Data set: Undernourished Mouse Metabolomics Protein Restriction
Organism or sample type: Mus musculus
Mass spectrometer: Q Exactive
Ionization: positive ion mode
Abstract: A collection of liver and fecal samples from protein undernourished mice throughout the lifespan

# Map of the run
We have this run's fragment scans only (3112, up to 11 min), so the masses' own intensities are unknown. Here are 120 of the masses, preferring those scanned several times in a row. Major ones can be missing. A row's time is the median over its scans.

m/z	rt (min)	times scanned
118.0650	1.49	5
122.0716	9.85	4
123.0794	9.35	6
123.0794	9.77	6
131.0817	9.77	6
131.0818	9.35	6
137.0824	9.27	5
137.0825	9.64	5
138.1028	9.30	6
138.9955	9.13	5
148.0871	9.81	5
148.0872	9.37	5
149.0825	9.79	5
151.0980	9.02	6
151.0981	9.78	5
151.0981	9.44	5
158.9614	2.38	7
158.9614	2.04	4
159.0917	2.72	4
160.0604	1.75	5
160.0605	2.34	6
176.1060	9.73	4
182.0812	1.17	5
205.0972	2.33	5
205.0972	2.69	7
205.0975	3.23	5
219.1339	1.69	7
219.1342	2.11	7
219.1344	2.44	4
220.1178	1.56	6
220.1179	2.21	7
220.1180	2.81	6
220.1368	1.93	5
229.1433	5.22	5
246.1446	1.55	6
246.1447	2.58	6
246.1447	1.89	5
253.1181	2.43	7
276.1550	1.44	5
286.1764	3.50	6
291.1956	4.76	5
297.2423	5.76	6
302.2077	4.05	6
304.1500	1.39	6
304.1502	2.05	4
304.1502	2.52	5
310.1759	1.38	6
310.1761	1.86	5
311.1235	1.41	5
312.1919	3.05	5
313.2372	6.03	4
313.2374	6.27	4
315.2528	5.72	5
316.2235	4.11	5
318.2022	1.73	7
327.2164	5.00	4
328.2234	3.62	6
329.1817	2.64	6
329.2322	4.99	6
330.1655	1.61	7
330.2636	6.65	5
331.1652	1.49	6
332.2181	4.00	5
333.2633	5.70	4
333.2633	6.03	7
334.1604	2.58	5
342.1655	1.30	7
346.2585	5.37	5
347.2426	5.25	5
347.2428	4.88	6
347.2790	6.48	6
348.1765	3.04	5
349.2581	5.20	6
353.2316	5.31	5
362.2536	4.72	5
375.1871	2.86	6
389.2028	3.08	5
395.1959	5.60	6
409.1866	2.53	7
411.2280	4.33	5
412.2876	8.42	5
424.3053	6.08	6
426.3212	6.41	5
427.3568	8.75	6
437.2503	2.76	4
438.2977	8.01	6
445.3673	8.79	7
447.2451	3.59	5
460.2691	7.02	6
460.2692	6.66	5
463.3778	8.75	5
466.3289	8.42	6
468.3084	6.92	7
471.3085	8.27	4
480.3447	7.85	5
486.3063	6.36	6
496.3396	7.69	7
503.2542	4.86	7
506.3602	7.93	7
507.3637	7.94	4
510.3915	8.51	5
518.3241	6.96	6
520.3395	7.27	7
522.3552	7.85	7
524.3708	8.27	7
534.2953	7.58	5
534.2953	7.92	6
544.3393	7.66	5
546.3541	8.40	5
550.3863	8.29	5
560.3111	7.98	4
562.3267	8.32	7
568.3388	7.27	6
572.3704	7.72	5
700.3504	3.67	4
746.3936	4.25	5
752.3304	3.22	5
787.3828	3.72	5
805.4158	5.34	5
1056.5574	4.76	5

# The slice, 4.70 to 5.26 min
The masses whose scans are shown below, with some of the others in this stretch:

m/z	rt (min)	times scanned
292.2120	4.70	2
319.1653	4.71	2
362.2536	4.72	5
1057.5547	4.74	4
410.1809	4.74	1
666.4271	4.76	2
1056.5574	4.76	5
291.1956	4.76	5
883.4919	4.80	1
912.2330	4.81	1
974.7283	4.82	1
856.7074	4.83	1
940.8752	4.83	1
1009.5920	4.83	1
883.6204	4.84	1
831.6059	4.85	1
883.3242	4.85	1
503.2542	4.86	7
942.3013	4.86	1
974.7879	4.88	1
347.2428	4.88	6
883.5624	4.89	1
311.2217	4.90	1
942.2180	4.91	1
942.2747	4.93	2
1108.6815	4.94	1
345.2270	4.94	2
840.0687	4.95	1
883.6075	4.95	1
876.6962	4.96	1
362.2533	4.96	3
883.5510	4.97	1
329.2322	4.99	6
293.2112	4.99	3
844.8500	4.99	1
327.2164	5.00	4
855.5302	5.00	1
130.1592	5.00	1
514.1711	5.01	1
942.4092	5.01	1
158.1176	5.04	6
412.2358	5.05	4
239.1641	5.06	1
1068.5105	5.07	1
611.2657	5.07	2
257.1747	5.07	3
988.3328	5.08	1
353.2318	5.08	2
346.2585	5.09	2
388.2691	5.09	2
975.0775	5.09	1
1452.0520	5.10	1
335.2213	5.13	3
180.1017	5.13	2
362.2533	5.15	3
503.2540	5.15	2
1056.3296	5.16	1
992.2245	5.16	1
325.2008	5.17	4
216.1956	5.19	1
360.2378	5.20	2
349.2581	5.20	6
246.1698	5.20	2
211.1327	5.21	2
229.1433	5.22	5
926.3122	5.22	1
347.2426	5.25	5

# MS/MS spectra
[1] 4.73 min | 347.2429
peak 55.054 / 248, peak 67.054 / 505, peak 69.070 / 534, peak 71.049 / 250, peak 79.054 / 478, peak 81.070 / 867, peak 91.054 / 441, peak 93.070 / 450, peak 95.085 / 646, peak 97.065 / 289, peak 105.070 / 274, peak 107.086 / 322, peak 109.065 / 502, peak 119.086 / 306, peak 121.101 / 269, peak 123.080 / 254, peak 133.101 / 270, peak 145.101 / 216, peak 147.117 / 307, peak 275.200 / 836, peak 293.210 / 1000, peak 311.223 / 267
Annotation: Ion C18H35O6+, likely [M+H]+ of C18H34O6; structure open.
Peaks: m/z 293.210 C18H29O3+ loss of 3 H2O; m/z 275.200 C18H27O2+; m/z 147.117 C11H15+; m/z 145.101 C11H13+; m/z 133.101 C10H13+; m/z 123.080 C8H11O+; m/z 121.101 C9H13+; m/z 119.086 C9H11+; m/z 109.065 C7H9O+; m/z 107.086 C8H11+; m/z 105.070 C8H9+; m/z 97.065 C6H9O+; m/z 95.085 C7H11+; m/z 93.070 C7H9+; m/z 91.054 C7H7+; m/z 81.070 C6H9+; m/z 79.054 C6H7+; m/z 71.049 C4H7O+; m/z 69.070 C5H9+; m/z 67.054 C5H7+; m/z 55.054 C4H7+

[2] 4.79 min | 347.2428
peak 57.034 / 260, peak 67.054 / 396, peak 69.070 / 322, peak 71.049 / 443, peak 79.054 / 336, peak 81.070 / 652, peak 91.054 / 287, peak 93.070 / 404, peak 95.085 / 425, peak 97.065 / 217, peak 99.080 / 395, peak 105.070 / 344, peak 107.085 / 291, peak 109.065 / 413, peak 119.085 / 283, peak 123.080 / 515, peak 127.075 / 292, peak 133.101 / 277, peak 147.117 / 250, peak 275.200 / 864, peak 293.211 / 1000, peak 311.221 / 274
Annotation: Ion C18H35O6+, likely [M+H]+ of C18H34O6; structure open.
Peaks: m/z 311.221 C18H31O4+ loss of 2 H2O; m/z 293.211 C18H29O3+ loss of 3 H2O; m/z 275.200 C18H27O2+; m/z 147.117 C11H15+; m/z 133.101 C10H13+; m/z 127.075 C7H11O2+; m/z 123.080 C8H11O+; m/z 119.085 C9H11+; m/z 109.065 C7H9O+; m/z 107.085 C8H11+; m/z 105.070 C8H9+; m/z 99.080 C6H11O+; m/z 97.065 C6H9O+; m/z 95.085 C7H11+; m/z 93.070 C7H9+; m/z 91.054 C7H7+; m/z 81.070 C6H9+; m/z 79.054 C6H7+; m/z 71.049 C4H7O+; m/z 69.070 C5H9+; m/z 67.054 C5H7+; m/z 57.034 C3H5O+

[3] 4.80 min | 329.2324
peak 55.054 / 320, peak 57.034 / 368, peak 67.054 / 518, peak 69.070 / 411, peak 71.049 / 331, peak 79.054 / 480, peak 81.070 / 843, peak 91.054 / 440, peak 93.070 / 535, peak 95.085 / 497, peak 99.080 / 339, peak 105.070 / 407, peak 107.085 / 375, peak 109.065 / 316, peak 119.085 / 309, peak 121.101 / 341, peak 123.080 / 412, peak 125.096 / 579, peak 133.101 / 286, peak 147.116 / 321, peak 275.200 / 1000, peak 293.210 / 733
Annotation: The ion is C18H33O5+.
Peaks: m/z 293.210 C18H29O3+ loss of 2 H2O; m/z 275.200 C18H27O2+ loss of 3 H2O; m/z 147.116 C11H15+; m/z 133.101 C10H13+; m/z 125.096 C8H13O+; m/z 123.080 C8H11O+; m/z 121.101 C9H13+; m/z 119.085 C9H11+; m/z 109.065 C7H9O+; m/z 107.085 C8H11+; m/z 105.070 C8H9+; m/z 99.080 C6H11O+; m/z 95.085 C7H11+; m/z 93.070 C7H9+; m/z 91.054 C7H7+; m/z 81.070 C6H9+; m/z 79.054 C6H7+; m/z 71.049 C4H7O+; m/z 69.070 C5H9+; m/z 67.054 C5H7+; m/z 57.034 C3H5O+; m/z 55.054 C4H7+

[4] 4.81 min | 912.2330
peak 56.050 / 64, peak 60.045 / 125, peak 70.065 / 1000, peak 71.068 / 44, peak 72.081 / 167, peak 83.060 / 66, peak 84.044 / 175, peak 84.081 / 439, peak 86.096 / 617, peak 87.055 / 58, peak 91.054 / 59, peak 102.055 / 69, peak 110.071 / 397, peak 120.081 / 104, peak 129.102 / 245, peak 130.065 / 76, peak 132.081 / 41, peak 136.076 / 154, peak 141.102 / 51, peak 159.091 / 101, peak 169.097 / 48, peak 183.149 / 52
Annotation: Low-mass fragments fit 159.091 C10H11N2+, 141.102 C7H13N2O+, 136.076 C8H10NO+, 130.065 C9H8N+, 129.102 C6H13N2O+, 120.081 C8H10N+, 110.071 C5H8N3+, 102.055 C4H8NO2+, 91.054 C7H7+, 87.055 C3H7N2O+, 86.096 C5H12N+, 84.081 C5H10N+, 84.044 C4H6NO+, 83.060 C4H7N2+, 72.081 C4H10N+, 70.065 C4H8N+, 60.045 C2H6NO+, 56.050 C3H6N+. Commonly read as 136.076 (tyrosine immonium), 110.071 (histidine immonium), 86.096 (leucine or isoleucine immonium), though other structures fit. No confident formula. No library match.

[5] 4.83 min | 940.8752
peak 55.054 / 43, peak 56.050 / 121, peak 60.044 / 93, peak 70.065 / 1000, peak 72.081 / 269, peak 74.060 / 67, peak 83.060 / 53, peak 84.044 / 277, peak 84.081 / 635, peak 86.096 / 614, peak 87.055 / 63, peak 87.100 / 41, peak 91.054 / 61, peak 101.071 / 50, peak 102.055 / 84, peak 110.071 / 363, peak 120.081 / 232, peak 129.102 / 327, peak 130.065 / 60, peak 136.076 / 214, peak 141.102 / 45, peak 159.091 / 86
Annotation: Low-mass fragments fit 159.091 C10H11N2+, 136.076 C8H10NO+, 130.065 C9H8N+, 129.102 C6H13N2O+, 120.081 C8H10N+, 110.071 C5H8N3+, 102.055 C4H8NO2+, 101.071 C4H9N2O+, 91.054 C7H7+, 87.055 C3H7N2O+, 86.096 C5H12N+, 84.081 C5H10N+, 84.044 C4H6NO+, 83.060 C4H7N2+, 74.060 C3H8NO+, 72.081 C4H10N+, 70.065 C4H8N+, 60.044 C2H6NO+, 56.050 C3H6N+. Commonly read as 136.076 (tyrosine immonium), 120.081 (phenylalanine immonium), 110.071 (histidine immonium), though other structures fit. No confident formula. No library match.

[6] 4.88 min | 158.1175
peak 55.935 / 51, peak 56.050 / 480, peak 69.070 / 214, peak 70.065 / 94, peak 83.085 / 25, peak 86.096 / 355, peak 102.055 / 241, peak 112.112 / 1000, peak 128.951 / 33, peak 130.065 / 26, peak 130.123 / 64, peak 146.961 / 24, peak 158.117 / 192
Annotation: Ion C8H16NO2+, likely [M+H]+ of C8H15NO2; structure open.
Peaks: m/z 158.117 precursor; m/z 130.123 C7H16NO+ loss of CO; m/z 112.112 C7H14N+ loss of CH2O2; m/z 102.055 C4H8NO2+ loss of C4H8; m/z 86.096 C5H12N+ loss of C3H4O2; m/z 70.065 C4H8N+ loss of C4H8O2; m/z 69.070 C5H9+ loss of C3H7NO2; m/z 56.050 C3H6N+ loss of C5H10O2
Ranked candidates for C8H15NO2 [M+H]+: 2-(ethenylamino)-4-methylpentanoic acid, C=CNC(CC(C)C)C(=O)O 13%; 2-methyl-4-(2-methylpropyl)-1,3-oxazolidin-5-one, CC(C)CC1NC(C)OC1=O 4%; not listed 83%

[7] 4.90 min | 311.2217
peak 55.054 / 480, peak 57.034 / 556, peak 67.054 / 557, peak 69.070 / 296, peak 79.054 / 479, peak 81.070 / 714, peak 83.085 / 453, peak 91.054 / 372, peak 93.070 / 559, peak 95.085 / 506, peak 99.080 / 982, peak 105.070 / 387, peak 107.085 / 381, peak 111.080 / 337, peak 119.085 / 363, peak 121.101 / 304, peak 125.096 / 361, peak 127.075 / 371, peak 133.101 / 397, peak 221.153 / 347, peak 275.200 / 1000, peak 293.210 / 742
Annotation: The ion is C18H31O4+.
Peaks: m/z 293.210 C18H29O3+ loss of H2O; m/z 275.200 C18H27O2+ loss of 2 H2O; m/z 221.153 C14H21O2+ loss of C4H10O2; m/z 133.101 C10H13+ loss of C8H18O4; m/z 127.075 C7H11O2+ loss of C11H20O2; m/z 125.096 C8H13O+ loss of C10H18O3; m/z 121.101 C9H13+ loss of C9H18O4; m/z 119.085 C9H11+ loss of C9H20O4; m/z 111.080 C7H11O+; m/z 107.085 C8H11+; m/z 105.070 C8H9+; m/z 99.080 C6H11O+; m/z 95.085 C7H11+; m/z 93.070 C7H9+; m/z 91.054 C7H7+; m/z 83.085 C6H11+; m/z 81.070 C6H9+; m/z 79.054 C6H7+; m/z 69.070 C5H9+; m/z 67.054 C5H7+; m/z 57.034 C3H5O+; m/z 55.054 C4H7+

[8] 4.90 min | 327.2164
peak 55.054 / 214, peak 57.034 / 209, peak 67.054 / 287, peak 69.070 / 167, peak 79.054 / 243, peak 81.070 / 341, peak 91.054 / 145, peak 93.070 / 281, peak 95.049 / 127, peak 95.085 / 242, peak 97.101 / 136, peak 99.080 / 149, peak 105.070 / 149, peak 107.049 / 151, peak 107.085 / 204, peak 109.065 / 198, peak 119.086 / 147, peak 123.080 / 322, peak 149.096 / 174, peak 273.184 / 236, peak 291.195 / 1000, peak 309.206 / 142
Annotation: The ion is C18H31O5+.
Peaks: m/z 309.206 C18H29O4+ loss of H2O; m/z 291.195 C18H27O3+ loss of 2 H2O; m/z 273.184 C18H25O2+ loss of 3 H2O; m/z 149.096 C10H13O+ loss of C8H18O4; m/z 123.080 C8H11O+; m/z 119.086 C9H11+; m/z 109.065 C7H9O+; m/z 107.085 C8H11+; m/z 107.049 C7H7O+; m/z 105.070 C8H9+; m/z 99.080 C6H11O+; m/z 97.101 C7H13+; m/z 95.085 C7H11+; m/z 95.049 C6H7O+; m/z 93.070 C7H9+; m/z 91.054 C7H7+; m/z 81.070 C6H9+; m/z 79.054 C6H7+; m/z 69.070 C5H9+; m/z 67.054 C5H7+; m/z 57.034 C3H5O+; m/z 55.054 C4H7+

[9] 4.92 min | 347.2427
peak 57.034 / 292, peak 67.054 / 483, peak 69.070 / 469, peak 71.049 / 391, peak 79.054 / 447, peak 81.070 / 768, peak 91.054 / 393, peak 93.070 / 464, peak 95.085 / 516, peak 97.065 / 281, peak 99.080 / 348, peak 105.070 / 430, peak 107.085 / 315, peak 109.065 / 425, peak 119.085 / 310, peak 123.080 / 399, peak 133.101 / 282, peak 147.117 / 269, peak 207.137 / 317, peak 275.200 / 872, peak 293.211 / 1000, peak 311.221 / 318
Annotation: Ion C18H35O6+, likely [M+H]+ of C18H34O6; structure open.
Peaks: m/z 311.221 C18H31O4+ loss of 2 H2O; m/z 293.211 C18H29O3+ loss of 3 H2O; m/z 275.200 C18H27O2+; m/z 147.117 C11H15+; m/z 133.101 C10H13+; m/z 123.080 C8H11O+; m/z 119.085 C9H11+; m/z 109.065 C7H9O+; m/z 107.085 C8H11+; m/z 105.070 C8H9+; m/z 99.080 C6H11O+; m/z 97.065 C6H9O+; m/z 95.085 C7H11+; m/z 93.070 C7H9+; m/z 91.054 C7H7+; m/z 81.070 C6H9+; m/z 79.054 C6H7+; m/z 71.049 C4H7O+; m/z 69.070 C5H9+; m/z 67.054 C5H7+; m/z 57.034 C3H5O+

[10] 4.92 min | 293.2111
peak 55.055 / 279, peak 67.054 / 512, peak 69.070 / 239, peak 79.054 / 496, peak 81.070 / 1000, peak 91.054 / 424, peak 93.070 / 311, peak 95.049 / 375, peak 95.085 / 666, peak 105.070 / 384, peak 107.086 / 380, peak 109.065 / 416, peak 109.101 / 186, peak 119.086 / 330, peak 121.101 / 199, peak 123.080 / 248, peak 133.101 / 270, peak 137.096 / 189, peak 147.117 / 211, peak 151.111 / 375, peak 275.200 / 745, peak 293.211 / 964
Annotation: Level 4: C18H29O3+.
Peaks: m/z 293.211 precursor; m/z 275.200 C18H27O2+ loss of H2O; m/z 151.111 C10H15O+ loss of C8H14O2; m/z 147.117 C11H15+ loss of C7H14O3; m/z 137.096 C9H13O+ loss of C9H16O2; m/z 133.101 C10H13+ loss of C8H16O3; m/z 123.080 C8H11O+ loss of C10H18O2; m/z 121.101 C9H13+ loss of C9H16O3; m/z 119.086 C9H11+ loss of C9H18O3; m/z 109.101 C8H13+ loss of C10H16O3; m/z 109.065 C7H9O+ loss of C11H20O2; m/z 107.086 C8H11+ loss of C10H18O3; m/z 105.070 C8H9+ loss of C10H20O3; m/z 95.085 C7H11+ loss of C11H18O3; m/z 95.049 C6H7O+ loss of C12H22O2; m/z 93.070 C7H9+; m/z 91.054 C7H7+; m/z 81.070 C6H9+; m/z 79.054 C6H7+; m/z 69.070 C5H9+; m/z 67.054 C5H7+; m/z 55.055 C4H7+

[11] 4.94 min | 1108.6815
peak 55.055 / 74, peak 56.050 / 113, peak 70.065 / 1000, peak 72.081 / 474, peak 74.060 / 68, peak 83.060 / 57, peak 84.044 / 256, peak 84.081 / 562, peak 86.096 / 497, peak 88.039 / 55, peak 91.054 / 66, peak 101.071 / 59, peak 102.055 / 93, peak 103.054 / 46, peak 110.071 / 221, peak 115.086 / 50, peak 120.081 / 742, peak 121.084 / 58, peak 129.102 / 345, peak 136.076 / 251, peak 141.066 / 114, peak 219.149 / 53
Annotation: Low-mass fragments fit 141.066 C6H9N2O2+, 136.076 C8H10NO+, 129.102 C6H13N2O+, 120.081 C8H10N+, 110.071 C5H8N3+, 102.055 C4H8NO2+, 101.071 C4H9N2O+, 91.054 C7H7+, 88.039 C3H6NO2+, 86.096 C5H12N+, 84.081 C5H10N+, 84.044 C4H6NO+, 83.060 C4H7N2+, 74.060 C3H8NO+, 72.081 C4H10N+, 70.065 C4H8N+, 56.050 C3H6N+, 55.055 C4H7+. Commonly read as 136.076 (tyrosine immonium), 120.081 (phenylalanine immonium), 110.071 (histidine immonium), though other structures fit. No confident formula. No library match.

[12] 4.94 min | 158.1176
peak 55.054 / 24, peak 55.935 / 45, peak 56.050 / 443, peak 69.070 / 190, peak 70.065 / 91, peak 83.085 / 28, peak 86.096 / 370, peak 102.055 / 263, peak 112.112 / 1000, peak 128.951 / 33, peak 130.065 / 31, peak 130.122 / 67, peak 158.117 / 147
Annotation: Ion C8H16NO2+, likely [M+H]+ of C8H15NO2; structure open.
Peaks: m/z 158.117 precursor; m/z 130.122 C7H16NO+ loss of CO; m/z 112.112 C7H14N+ loss of CH2O2; m/z 102.055 C4H8NO2+ loss of C4H8; m/z 86.096 C5H12N+ loss of C3H4O2; m/z 70.065 C4H8N+ loss of C4H8O2; m/z 69.070 C5H9+ loss of C3H7NO2; m/z 56.050 C3H6N+ loss of C5H10O2
Ranked candidates for C8H15NO2 [M+H]+: 2-(ethenylamino)-4-methylpentanoic acid, C=CNC(CC(C)C)C(=O)O 13%; 2-methyl-4-(2-methylpropyl)-1,3-oxazolidin-5-one, CC(C)CC1NC(C)OC1=O 4%; not listed 83%

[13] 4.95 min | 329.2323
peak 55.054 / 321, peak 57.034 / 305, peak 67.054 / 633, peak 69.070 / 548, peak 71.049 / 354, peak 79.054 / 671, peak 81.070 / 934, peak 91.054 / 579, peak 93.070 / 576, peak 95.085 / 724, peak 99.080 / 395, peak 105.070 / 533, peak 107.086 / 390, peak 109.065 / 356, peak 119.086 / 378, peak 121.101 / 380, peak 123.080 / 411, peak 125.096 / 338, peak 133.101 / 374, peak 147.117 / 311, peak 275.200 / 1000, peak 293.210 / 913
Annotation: The ion is C18H33O5+.
Peaks: m/z 293.210 C18H29O3+ loss of 2 H2O; m/z 275.200 C18H27O2+ loss of 3 H2O; m/z 147.117 C11H15+; m/z 133.101 C10H13+; m/z 125.096 C8H13O+; m/z 123.080 C8H11O+; m/z 121.101 C9H13+; m/z 119.086 C9H11+; m/z 109.065 C7H9O+; m/z 107.086 C8H11+; m/z 105.070 C8H9+; m/z 99.080 C6H11O+; m/z 95.085 C7H11+; m/z 93.070 C7H9+; m/z 91.054 C7H7+; m/z 81.070 C6H9+; m/z 79.054 C6H7+; m/z 71.049 C4H7O+; m/z 69.070 C5H9+; m/z 67.054 C5H7+; m/z 57.034 C3H5O+; m/z 55.054 C4H7+
Ranked candidates for C18H32O5 [M+H]+: CCC(O)C1CC(O)C(CC=CCCCCCCCC(=O)O)O1 13%; 12-(5-ethyloxolan-2-yl)-7,12-dihydroxydodec-9-enoic acid, CCC1CCC(C(O)CC=CCC(O)CCCCCC(=O)O)O1 10%; CCC1OC(C(O)CC=CCCCCCCCC(=O)O)CC1O (in silico) 6%; not listed 71%

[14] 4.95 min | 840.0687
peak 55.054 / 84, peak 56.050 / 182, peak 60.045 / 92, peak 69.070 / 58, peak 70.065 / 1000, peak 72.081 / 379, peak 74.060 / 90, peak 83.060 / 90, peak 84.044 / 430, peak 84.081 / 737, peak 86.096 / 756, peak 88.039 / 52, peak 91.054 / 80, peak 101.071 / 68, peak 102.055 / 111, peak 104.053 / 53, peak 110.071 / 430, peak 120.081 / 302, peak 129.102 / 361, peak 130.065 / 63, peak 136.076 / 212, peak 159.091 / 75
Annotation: Low-mass fragments fit 159.091 C10H11N2+, 136.076 C8H10NO+, 130.065 C9H8N+, 129.102 C6H13N2O+, 120.081 C8H10N+, 110.071 C5H8N3+, 102.055 C4H8NO2+, 101.071 C4H9N2O+, 91.054 C7H7+, 88.039 C3H6NO2+, 86.096 C5H12N+, 84.081 C5H10N+, 84.044 C4H6NO+, 83.060 C4H7N2+, 74.060 C3H8NO+, 72.081 C4H10N+, 70.065 C4H8N+, 69.070 C5H9+, 60.045 C2H6NO+, 56.050 C3H6N+, 55.054 C4H7+. Commonly read as 136.076 (tyrosine immonium), 120.081 (phenylalanine immonium), 110.071 (histidine immonium), though other structures fit. No confident formula. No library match.

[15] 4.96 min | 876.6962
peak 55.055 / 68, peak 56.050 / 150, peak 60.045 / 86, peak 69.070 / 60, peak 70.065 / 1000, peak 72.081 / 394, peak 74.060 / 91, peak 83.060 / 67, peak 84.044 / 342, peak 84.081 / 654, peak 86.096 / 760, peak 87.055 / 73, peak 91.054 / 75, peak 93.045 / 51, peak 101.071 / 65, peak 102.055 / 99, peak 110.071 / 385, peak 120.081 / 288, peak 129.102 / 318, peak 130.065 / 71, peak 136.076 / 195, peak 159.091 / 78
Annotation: Low-mass fragments fit 159.091 C10H11N2+, 136.076 C8H10NO+, 130.065 C9H8N+, 129.102 C6H13N2O+, 120.081 C8H10N+, 110.071 C5H8N3+, 102.055 C4H8NO2+, 101.071 C4H9N2O+, 93.045 C5H5N2+, 91.054 C7H7+, 87.055 C3H7N2O+, 86.096 C5H12N+, 84.081 C5H10N+, 84.044 C4H6NO+, 83.060 C4H7N2+, 74.060 C3H8NO+, 72.081 C4H10N+, 70.065 C4H8N+, 69.070 C5H9+, 60.045 C2H6NO+, 56.050 C3H6N+, 55.055 C4H7+. Commonly read as 136.076 (tyrosine immonium), 120.081 (phenylalanine immonium), 110.071 (histidine immonium), though other structures fit. No confident formula. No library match.

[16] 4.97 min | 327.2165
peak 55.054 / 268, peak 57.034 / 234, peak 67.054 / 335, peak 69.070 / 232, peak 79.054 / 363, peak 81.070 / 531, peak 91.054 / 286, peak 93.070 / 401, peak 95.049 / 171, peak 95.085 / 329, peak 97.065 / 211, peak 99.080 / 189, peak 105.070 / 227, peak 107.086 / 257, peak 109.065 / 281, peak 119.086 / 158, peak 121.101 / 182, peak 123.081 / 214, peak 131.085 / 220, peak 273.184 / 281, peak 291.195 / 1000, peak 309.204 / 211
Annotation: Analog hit: FA 18:2;O3 | [M+H-H2O]+ | delta +15.9949 | +O. Ion formula C18H31O5+. Probably an extra oxygen (hydroxylated or oxidized form); the site is not known. The scaffold is a hypothesis.
Peaks: m/z 291.195 C18H27O3+ loss of 2 H2O; m/z 273.184 C18H25O2+ loss of 3 H2O; m/z 131.085 C10H11+; m/z 123.081 C8H11O+; m/z 121.101 C9H13+; m/z 119.086 C9H11+; m/z 109.065 C7H9O+; m/z 107.086 C8H11+; m/z 105.070 C8H9+; m/z 99.080 C6H11O+; m/z 97.065 C6H9O+; m/z 95.085 C7H11+; m/z 95.049 C6H7O+; m/z 93.070 C7H9+; m/z 91.054 C7H7+; m/z 81.070 C6H9+; m/z 79.054 C6H7+; m/z 69.070 C5H9+; m/z 67.054 C5H7+; m/z 55.054 C4H7+

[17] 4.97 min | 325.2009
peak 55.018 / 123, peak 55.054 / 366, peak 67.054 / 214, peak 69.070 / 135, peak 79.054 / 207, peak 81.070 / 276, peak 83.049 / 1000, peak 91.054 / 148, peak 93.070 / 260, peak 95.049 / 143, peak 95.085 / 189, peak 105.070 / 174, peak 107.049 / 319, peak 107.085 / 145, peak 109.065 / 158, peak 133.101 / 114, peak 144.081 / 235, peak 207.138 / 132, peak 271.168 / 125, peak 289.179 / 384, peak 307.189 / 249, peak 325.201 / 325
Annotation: The ion is C18H29O5+.
Peaks: m/z 325.201 precursor; m/z 289.179 C18H25O3+ loss of 2 H2O; m/z 271.168 C18H23O2+ loss of 3 H2O; m/z 207.138 C13H19O2+ loss of C5H10O3; m/z 133.101 C10H13+ loss of C8H16O5; m/z 109.065 C7H9O+; m/z 107.085 C8H11+; m/z 107.049 C7H7O+; m/z 105.070 C8H9+; m/z 95.085 C7H11+; m/z 95.049 C6H7O+; m/z 93.070 C7H9+; m/z 91.054 C7H7+; m/z 83.049 C5H7O+; m/z 81.070 C6H9+; m/z 79.054 C6H7+; m/z 69.070 C5H9+; m/z 67.054 C5H7+; m/z 55.054 C4H7+; m/z 55.018 C3H3O+

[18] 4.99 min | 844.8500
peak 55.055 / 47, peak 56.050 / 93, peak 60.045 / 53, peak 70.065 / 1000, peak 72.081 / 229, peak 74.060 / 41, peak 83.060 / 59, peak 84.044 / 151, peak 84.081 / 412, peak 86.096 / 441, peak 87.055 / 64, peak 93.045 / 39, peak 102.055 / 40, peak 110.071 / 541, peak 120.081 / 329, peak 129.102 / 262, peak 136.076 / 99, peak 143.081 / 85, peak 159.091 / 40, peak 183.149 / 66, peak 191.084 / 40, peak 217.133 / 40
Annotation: Low-mass fragments fit 143.081 C6H11N2O2+, 136.076 C8H10NO+, 129.102 C6H13N2O+, 120.081 C8H10N+, 110.071 C5H8N3+, 87.055 C3H7N2O+, 86.096 C5H12N+, 84.081 C5H10N+, 84.044 C4H6NO+, 83.060 C4H7N2+, 72.081 C4H10N+, 70.065 C4H8N+, 60.045 C2H6NO+, 56.050 C3H6N+. Commonly read as 120.081 (phenylalanine immonium), 110.071 (histidine immonium), 86.096 (leucine or isoleucine immonium), though other structures fit. No confident formula. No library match.

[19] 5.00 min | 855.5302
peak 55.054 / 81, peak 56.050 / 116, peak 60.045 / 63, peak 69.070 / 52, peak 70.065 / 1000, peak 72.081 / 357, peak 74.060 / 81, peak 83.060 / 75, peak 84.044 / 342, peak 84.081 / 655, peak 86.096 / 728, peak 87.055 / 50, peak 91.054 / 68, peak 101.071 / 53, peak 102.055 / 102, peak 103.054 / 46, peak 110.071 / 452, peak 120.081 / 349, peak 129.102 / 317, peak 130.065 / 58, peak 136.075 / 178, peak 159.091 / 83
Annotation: Low-mass fragments fit 159.091 C10H11N2+, 136.075 C8H10NO+, 130.065 C9H8N+, 129.102 C6H13N2O+, 120.081 C8H10N+, 110.071 C5H8N3+, 102.055 C4H8NO2+, 101.071 C4H9N2O+, 91.054 C7H7+, 86.096 C5H12N+, 84.081 C5H10N+, 84.044 C4H6NO+, 83.060 C4H7N2+, 74.060 C3H8NO+, 72.081 C4H10N+, 70.065 C4H8N+, 69.070 C5H9+, 60.045 C2H6NO+, 56.050 C3H6N+, 55.054 C4H7+. Commonly read as 136.075 (tyrosine immonium), 120.081 (phenylalanine immonium), 110.071 (histidine immonium), though other structures fit. No confident formula. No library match.

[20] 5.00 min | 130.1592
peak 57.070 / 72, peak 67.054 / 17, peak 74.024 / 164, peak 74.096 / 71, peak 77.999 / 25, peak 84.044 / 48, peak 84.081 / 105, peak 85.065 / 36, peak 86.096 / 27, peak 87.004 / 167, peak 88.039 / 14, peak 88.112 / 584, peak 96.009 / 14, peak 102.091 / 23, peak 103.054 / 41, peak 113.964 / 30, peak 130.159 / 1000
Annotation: The ion is C8H20N+.
Peaks: m/z 130.159 precursor; m/z 88.112 C5H14N+ loss of C3H6; m/z 86.096 C5H12N+ loss of C3H8; m/z 74.096 C4H12N+ loss of C4H8; m/z 57.070 C4H9+ loss of C4H11N

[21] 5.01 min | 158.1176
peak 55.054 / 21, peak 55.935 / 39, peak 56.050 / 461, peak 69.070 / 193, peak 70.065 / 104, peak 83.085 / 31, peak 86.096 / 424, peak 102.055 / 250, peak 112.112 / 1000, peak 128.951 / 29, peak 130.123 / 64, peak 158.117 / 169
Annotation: Ion C8H16NO2+, likely [M+H]+ of C8H15NO2; structure open.
Peaks: m/z 158.117 precursor; m/z 130.123 C7H16NO+ loss of CO; m/z 112.112 C7H14N+ loss of CH2O2; m/z 102.055 C4H8NO2+ loss of C4H8; m/z 86.096 C5H12N+ loss of C3H4O2; m/z 70.065 C4H8N+ loss of C4H8O2; m/z 69.070 C5H9+ loss of C3H7NO2; m/z 56.050 C3H6N+ loss of C5H10O2
Ranked candidates for C8H15NO2 [M+H]+: 2-(ethenylamino)-4-methylpentanoic acid, C=CNC(CC(C)C)C(=O)O 13%; 2-methyl-4-(2-methylpropyl)-1,3-oxazolidin-5-one, CC(C)CC1NC(C)OC1=O 4%; not listed 83%

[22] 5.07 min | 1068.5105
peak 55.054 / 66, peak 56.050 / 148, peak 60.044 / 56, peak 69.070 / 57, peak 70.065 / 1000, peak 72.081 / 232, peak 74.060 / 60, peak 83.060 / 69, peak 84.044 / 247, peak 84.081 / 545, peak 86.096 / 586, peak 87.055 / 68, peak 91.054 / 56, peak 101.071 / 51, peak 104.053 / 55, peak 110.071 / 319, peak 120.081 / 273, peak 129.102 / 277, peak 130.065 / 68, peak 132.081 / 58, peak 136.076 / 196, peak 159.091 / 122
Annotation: Low-mass fragments fit 159.091 C10H11N2+, 136.076 C8H10NO+, 132.081 C9H10N+, 130.065 C9H8N+, 129.102 C6H13N2O+, 120.081 C8H10N+, 110.071 C5H8N3+, 101.071 C4H9N2O+, 91.054 C7H7+, 87.055 C3H7N2O+, 86.096 C5H12N+, 84.081 C5H10N+, 84.044 C4H6NO+, 83.060 C4H7N2+, 74.060 C3H8NO+, 72.081 C4H10N+, 70.065 C4H8N+, 69.070 C5H9+, 60.044 C2H6NO+, 56.050 C3H6N+, 55.054 C4H7+. Commonly read as 136.076 (tyrosine immonium), 120.081 (phenylalanine immonium), 110.071 (histidine immonium), though other structures fit. No confident formula. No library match.

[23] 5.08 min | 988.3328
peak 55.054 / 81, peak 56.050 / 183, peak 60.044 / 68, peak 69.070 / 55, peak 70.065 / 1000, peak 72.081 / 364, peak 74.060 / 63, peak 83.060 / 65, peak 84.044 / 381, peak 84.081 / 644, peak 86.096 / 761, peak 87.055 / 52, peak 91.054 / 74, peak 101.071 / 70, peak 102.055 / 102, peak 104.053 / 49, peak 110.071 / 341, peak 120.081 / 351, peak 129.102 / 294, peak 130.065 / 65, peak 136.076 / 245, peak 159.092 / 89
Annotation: Low-mass fragments fit 159.092 C10H11N2+, 136.076 C8H10NO+, 130.065 C9H8N+, 129.102 C6H13N2O+, 120.081 C8H10N+, 110.071 C5H8N3+, 102.055 C4H8NO2+, 101.071 C4H9N2O+, 91.054 C7H7+, 87.055 C3H7N2O+, 86.096 C5H12N+, 84.081 C5H10N+, 84.044 C4H6NO+, 83.060 C4H7N2+, 74.060 C3H8NO+, 72.081 C4H10N+, 70.065 C4H8N+, 69.070 C5H9+, 60.044 C2H6NO+, 56.050 C3H6N+, 55.054 C4H7+. Commonly read as 136.076 (tyrosine immonium), 120.081 (phenylalanine immonium), 110.071 (histidine immonium), though other structures fit. No confident formula. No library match.

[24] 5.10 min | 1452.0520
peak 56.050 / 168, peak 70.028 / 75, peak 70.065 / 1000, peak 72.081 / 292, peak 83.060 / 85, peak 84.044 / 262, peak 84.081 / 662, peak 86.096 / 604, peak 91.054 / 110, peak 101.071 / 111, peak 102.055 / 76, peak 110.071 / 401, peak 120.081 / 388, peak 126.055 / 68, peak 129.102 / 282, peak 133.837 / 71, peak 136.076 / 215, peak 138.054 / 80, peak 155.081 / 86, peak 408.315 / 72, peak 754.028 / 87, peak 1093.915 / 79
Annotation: Low-mass fragments fit 155.081 C7H11N2O2+, 136.076 C8H10NO+, 129.102 C6H13N2O+, 126.055 C6H8NO2+, 120.081 C8H10N+, 110.071 C5H8N3+, 102.055 C4H8NO2+, 101.071 C4H9N2O+, 91.054 C7H7+, 86.096 C5H12N+, 84.081 C5H10N+, 84.044 C4H6NO+, 83.060 C4H7N2+, 72.081 C4H10N+, 70.065 C4H8N+, 70.028 C3H4NO+, 56.050 C3H6N+. Commonly read as 136.076 (tyrosine immonium), 120.081 (phenylalanine immonium), 110.071 (histidine immonium), though other structures fit. No confident formula. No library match.

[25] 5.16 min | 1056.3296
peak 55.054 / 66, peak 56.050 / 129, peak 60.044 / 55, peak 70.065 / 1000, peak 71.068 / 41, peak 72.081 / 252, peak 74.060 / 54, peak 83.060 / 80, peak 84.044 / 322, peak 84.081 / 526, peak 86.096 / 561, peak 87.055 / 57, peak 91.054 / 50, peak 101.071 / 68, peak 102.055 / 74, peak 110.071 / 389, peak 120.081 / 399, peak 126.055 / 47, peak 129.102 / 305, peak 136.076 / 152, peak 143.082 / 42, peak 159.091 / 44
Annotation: Low-mass fragments fit 136.076 C8H10NO+, 129.102 C6H13N2O+, 120.081 C8H10N+, 110.071 C5H8N3+, 102.055 C4H8NO2+, 101.071 C4H9N2O+, 87.055 C3H7N2O+, 86.096 C5H12N+, 84.081 C5H10N+, 84.044 C4H6NO+, 83.060 C4H7N2+, 74.060 C3H8NO+, 72.081 C4H10N+, 70.065 C4H8N+, 60.044 C2H6NO+, 56.050 C3H6N+, 55.054 C4H7+. Commonly read as 136.076 (tyrosine immonium), 120.081 (phenylalanine immonium), 110.071 (histidine immonium), though other structures fit. No confident formula. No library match.

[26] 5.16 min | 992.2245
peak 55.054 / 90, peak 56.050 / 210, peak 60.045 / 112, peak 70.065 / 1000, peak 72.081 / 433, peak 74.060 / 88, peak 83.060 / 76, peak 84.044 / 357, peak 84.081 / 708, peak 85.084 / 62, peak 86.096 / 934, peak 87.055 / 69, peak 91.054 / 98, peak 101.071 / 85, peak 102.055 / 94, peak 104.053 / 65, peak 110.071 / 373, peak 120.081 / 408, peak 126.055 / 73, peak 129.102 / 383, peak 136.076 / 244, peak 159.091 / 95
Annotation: Low-mass fragments fit 159.091 C10H11N2+, 136.076 C8H10NO+, 129.102 C6H13N2O+, 126.055 C6H8NO2+, 120.081 C8H10N+, 110.071 C5H8N3+, 102.055 C4H8NO2+, 101.071 C4H9N2O+, 91.054 C7H7+, 87.055 C3H7N2O+, 86.096 C5H12N+, 84.081 C5H10N+, 84.044 C4H6NO+, 83.060 C4H7N2+, 74.060 C3H8NO+, 72.081 C4H10N+, 70.065 C4H8N+, 60.045 C2H6NO+, 56.050 C3H6N+, 55.054 C4H7+. Commonly read as 136.076 (tyrosine immonium), 120.081 (phenylalanine immonium), 110.071 (histidine immonium), though other structures fit. No confident formula. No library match.

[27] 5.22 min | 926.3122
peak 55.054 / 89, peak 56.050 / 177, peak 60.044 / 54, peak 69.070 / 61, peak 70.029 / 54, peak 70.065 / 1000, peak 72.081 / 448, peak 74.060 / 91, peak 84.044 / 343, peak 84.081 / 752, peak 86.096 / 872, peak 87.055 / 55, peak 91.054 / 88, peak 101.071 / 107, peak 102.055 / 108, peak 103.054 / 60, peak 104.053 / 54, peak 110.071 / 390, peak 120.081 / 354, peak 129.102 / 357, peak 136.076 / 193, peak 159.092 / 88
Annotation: Low-mass fragments fit 159.092 C10H11N2+, 136.076 C8H10NO+, 129.102 C6H13N2O+, 120.081 C8H10N+, 110.071 C5H8N3+, 103.054 C8H7+, 102.055 C4H8NO2+, 101.071 C4H9N2O+, 91.054 C7H7+, 87.055 C3H7N2O+, 86.096 C5H12N+, 84.081 C5H10N+, 84.044 C4H6NO+, 74.060 C3H8NO+, 72.081 C4H10N+, 70.065 C4H8N+, 70.029 C3H4NO+, 69.070 C5H9+, 60.044 C2H6NO+, 56.050 C3H6N+, 55.054 C4H7+. Commonly read as 136.076 (tyrosine immonium), 120.081 (phenylalanine immonium), 110.071 (histidine immonium), though other structures fit. No confident formula. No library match.

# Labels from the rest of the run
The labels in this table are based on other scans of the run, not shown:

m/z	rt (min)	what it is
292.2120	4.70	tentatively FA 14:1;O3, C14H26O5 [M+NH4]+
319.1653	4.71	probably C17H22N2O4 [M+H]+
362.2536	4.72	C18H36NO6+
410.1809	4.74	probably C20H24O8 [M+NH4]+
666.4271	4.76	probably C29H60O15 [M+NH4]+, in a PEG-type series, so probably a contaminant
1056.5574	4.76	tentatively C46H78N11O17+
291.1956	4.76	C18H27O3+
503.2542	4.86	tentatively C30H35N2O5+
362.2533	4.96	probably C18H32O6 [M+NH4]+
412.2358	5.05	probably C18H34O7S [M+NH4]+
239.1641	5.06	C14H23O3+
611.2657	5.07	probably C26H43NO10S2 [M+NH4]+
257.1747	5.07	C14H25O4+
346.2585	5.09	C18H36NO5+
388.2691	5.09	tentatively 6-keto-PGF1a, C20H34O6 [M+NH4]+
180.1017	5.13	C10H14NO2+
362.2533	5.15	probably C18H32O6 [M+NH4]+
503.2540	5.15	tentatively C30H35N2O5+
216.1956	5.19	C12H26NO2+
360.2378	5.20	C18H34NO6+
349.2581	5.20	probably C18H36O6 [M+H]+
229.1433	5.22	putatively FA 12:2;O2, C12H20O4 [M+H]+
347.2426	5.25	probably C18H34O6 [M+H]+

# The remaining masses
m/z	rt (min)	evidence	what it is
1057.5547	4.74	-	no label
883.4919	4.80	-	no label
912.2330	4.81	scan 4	no label
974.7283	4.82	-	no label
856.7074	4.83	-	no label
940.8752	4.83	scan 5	no label
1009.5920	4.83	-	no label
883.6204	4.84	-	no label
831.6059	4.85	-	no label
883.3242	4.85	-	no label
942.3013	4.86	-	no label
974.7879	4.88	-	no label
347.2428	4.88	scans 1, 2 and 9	probably C18H34O6 [M+H]+
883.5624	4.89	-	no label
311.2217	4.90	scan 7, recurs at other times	C18H31O4+ (perhaps background, or a peak's tail)
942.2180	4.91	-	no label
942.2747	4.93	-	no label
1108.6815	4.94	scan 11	no label
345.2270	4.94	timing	probably [M+H]+ of the molecule that gives 362.2533 (C18H32O6)
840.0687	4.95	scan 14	no label
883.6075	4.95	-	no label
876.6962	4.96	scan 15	no label
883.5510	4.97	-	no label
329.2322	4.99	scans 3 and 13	C18H33O5+
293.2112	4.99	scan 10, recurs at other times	C18H29O3+ (perhaps background, or a peak's tail)
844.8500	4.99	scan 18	no label
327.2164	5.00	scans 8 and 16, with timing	probably [M+H-H2O]+ of the molecule that gives 362.2533 (C18H32O6)
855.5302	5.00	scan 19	no label
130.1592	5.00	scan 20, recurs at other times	C8H20N+ (perhaps background, or a peak's tail)
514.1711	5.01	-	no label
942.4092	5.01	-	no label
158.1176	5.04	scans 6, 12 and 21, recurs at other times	probably C8H15NO2 [M+H]+ (perhaps background, or a peak's tail)
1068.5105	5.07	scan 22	no label
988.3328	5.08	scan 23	no label
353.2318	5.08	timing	probably [M+H-H2O]+ of the molecule that gives 388.2691 (tentatively 6-keto-PGF1a)
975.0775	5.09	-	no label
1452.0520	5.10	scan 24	no label
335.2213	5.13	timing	probably [M+H-2H2O]+ of the molecule that gives 388.2691 (tentatively 6-keto-PGF1a)
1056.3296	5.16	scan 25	no label
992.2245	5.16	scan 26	no label
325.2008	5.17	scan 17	C18H29O5+
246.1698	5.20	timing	probably [M+NH4]+ of the molecule that gives 229.1433 (putatively FA 12:2;O2)
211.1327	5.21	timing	probably [M+H-H2O]+ of the molecule that gives 229.1433 (putatively FA 12:2;O2)
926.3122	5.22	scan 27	no label

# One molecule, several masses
- At 4.96 min, 3 masses probably come from one molecule, C18H32O6: 362.2533 [M+NH4]+, 345.2270 [M+H]+ and 327.2164 [M+H-H2O]+.
- At 5.09 min, 3 masses probably come from one molecule, tentatively 6-keto-PGF1a (C20H34O6): 388.2691 [M+NH4]+, 353.2318 [M+H-H2O]+ and 335.2213 [M+H-2H2O]+.
- At 5.22 min, 3 masses probably come from one molecule, putatively FA 12:2;O2 (C12H20O4): 229.1433 [M+H]+, 246.1698 [M+NH4]+ and 211.1327 [M+H-H2O]+.